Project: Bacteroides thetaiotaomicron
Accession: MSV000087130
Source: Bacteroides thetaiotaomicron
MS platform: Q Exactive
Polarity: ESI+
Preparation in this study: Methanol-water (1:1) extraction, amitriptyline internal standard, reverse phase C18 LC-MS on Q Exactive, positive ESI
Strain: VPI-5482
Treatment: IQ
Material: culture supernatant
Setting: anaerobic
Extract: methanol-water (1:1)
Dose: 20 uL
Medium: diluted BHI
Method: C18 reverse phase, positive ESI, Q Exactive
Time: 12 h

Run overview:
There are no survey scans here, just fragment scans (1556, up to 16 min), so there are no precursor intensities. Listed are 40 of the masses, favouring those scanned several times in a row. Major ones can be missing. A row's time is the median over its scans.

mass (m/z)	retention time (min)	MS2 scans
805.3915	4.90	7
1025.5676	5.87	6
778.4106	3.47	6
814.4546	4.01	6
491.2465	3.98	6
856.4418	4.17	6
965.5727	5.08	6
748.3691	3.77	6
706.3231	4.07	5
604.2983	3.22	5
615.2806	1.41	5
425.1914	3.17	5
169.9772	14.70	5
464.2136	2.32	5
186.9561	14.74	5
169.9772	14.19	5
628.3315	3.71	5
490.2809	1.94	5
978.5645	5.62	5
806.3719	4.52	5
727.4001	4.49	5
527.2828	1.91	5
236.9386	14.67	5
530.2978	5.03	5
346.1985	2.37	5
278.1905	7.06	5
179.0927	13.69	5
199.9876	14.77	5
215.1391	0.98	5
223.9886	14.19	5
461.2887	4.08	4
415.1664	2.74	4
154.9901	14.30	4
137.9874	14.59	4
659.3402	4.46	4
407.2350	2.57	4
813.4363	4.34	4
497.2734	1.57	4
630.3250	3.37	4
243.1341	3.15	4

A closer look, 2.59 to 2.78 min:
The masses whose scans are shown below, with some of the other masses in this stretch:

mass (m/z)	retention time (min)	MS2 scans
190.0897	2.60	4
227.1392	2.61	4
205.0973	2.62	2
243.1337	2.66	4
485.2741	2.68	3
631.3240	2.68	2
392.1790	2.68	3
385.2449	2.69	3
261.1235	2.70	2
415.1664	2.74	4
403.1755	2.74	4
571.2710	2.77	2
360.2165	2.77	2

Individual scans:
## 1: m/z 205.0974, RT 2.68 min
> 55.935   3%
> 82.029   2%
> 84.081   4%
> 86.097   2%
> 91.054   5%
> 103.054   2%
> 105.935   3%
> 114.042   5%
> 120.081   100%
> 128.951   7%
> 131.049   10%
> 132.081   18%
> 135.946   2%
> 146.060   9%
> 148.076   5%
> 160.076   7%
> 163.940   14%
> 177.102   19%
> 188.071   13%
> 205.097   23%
Ion formula C11H13N2O2+; adduct and structure open. Confidence 1.00. Likely class: Carboxylic acids and derivatives.
Peak formulas, by exact mass: m/z 84.081 C5H10N+; m/z 91.054 C7H7+; m/z 120.081 C8H10N+; m/z 131.049 C9H7O+; m/z 132.081 C9H10N+; m/z 146.060 C9H8NO+; m/z 148.076 C9H10NO+; m/z 160.076 C10H10NO+; m/z 177.102 C10H13N2O+; m/z 188.071 C11H10NO2+; m/z 205.097 C11H13N2O2+ precursor

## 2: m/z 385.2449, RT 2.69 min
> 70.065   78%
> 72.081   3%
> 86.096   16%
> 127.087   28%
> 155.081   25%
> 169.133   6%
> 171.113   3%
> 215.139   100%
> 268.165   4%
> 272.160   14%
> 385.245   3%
C18H33N4O5+; most likely C18H32N4O5 as [M+H]+. No structure assigned. Confidence 0.99. Likely class: Polypeptides.
Ranked candidates for C18H32N4O5 [M+H]+: CC(C)CC(N)C(=O)NCC(=O)N1CCCC1C(=O)NC(C(=O)O)C(C)C (in silico): 0.11; CCC(C)C(N)C(=O)NCC(=O)N1CCCC1C(=O)NC(C(=O)O)C(C)C (in silico): 0.09; not listed: 0.80
Peak formulas, by exact mass: m/z 70.065 C4H8N+; m/z 86.096 C5H12N+; m/z 127.087 C6H11N2O+; m/z 155.081 C7H11N2O2+; m/z 169.133 C9H17N2O+; m/z 215.139 C10H19N2O3+; m/z 272.160 C12H22N3O4+; m/z 385.245 C18H33N4O5+ precursor

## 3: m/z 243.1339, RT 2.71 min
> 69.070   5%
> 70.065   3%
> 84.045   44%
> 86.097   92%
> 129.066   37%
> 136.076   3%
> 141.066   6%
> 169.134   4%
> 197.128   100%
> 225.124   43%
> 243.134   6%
Ion formula C11H19N2O4+; adduct and structure open. Confidence 1.00. Likely class: Carboxylic acids and derivatives.
Peak formulas, by exact mass: m/z 69.070 C5H9+; m/z 84.045 C4H6NO+; m/z 86.097 C5H12N+; m/z 129.066 C5H9N2O2+; m/z 141.066 C6H9N2O2+; m/z 169.134 C9H17N2O+; m/z 197.128 C10H17N2O2+; m/z 225.124 C11H17N2O3+; m/z 243.134 C11H19N2O4+ precursor

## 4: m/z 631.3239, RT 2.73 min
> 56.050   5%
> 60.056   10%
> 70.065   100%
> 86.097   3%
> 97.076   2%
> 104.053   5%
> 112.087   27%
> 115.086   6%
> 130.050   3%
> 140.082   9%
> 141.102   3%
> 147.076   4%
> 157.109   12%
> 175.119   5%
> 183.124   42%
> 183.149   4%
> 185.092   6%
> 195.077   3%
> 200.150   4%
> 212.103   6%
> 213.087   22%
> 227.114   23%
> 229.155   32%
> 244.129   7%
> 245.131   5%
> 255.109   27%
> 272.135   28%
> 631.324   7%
Ion formula C26H47N8O8S+; adduct and structure open. Confidence 0.97. Likely class: Polypeptides.
Peak formulas, by exact mass: m/z 56.050 C3H6N+; m/z 70.065 C4H8N+; m/z 104.053 C4H10NS+; m/z 112.087 C5H10N3+; m/z 115.086 C5H11N2O+; m/z 140.082 C6H10N3O+; m/z 157.109 C6H13N4O+; m/z 175.119 C6H15N4O2+; m/z 183.124 C8H15N4O+; m/z 183.149 C10H19N2O+; m/z 200.150 C8H18N5O+; m/z 212.103 C9H14N3O3+; m/z 227.114 C9H15N4O3+; m/z 229.155 C11H21N2O3+; m/z 244.129 C10H18N3O4+; m/z 255.109 C10H15N4O4+; m/z 272.135 C10H18N5O4+; m/z 631.324 C26H47N8O8S+ precursor

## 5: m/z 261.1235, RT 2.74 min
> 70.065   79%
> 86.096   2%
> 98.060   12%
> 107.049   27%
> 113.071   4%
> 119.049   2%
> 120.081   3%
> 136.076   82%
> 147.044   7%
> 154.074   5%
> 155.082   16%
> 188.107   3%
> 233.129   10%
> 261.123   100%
Neutral formula C14H16N2O3 ([M+H]+); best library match cyclo(tyrosyl-prolyl), SMILES O=C1C(Cc2ccc(O)cc2)N=C(O)C2CCCN12. Class: Organic acids and derivatives / Carboxylic acids and derivatives.
Peak formulas, by exact mass: m/z 70.065 C4H8N+ pyrrolinium (proline/pyrrolidine immonium); m/z 98.060 C5H8NO+; m/z 107.049 C7H7O+ hydroxybenzyl; m/z 113.071 C5H9N2O+; m/z 119.049 C8H7O+; m/z 136.076 C8H10NO+ tyrosine immonium; m/z 147.044 C9H7O2+; m/z 155.082 C7H11N2O2+ (piece *C1N=C(O)C2CCCN2C1=O); m/z 188.107 C12H14NO+; m/z 233.129 C13H17N2O2+; m/z 261.123 C14H17N2O3+ precursor

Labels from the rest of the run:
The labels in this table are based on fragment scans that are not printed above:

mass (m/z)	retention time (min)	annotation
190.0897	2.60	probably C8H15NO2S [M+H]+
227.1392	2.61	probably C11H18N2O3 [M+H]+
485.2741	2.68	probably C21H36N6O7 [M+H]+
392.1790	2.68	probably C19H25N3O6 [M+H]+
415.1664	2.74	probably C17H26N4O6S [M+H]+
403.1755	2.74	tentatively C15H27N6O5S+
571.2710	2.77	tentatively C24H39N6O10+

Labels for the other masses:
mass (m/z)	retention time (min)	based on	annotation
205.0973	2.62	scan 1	C11H13N2O2+
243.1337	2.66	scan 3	C11H19N2O4+
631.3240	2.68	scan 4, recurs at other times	C26H47N8O8S+ (perhaps background, or a peak's tail)
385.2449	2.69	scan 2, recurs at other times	probably C18H32N4O5 [M+H]+ (perhaps background, or a peak's tail)
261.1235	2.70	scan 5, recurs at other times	putatively cyclo(tyrosyl-prolyl), C14H16N2O3 [M+H]+ (perhaps background, or a peak's tail)
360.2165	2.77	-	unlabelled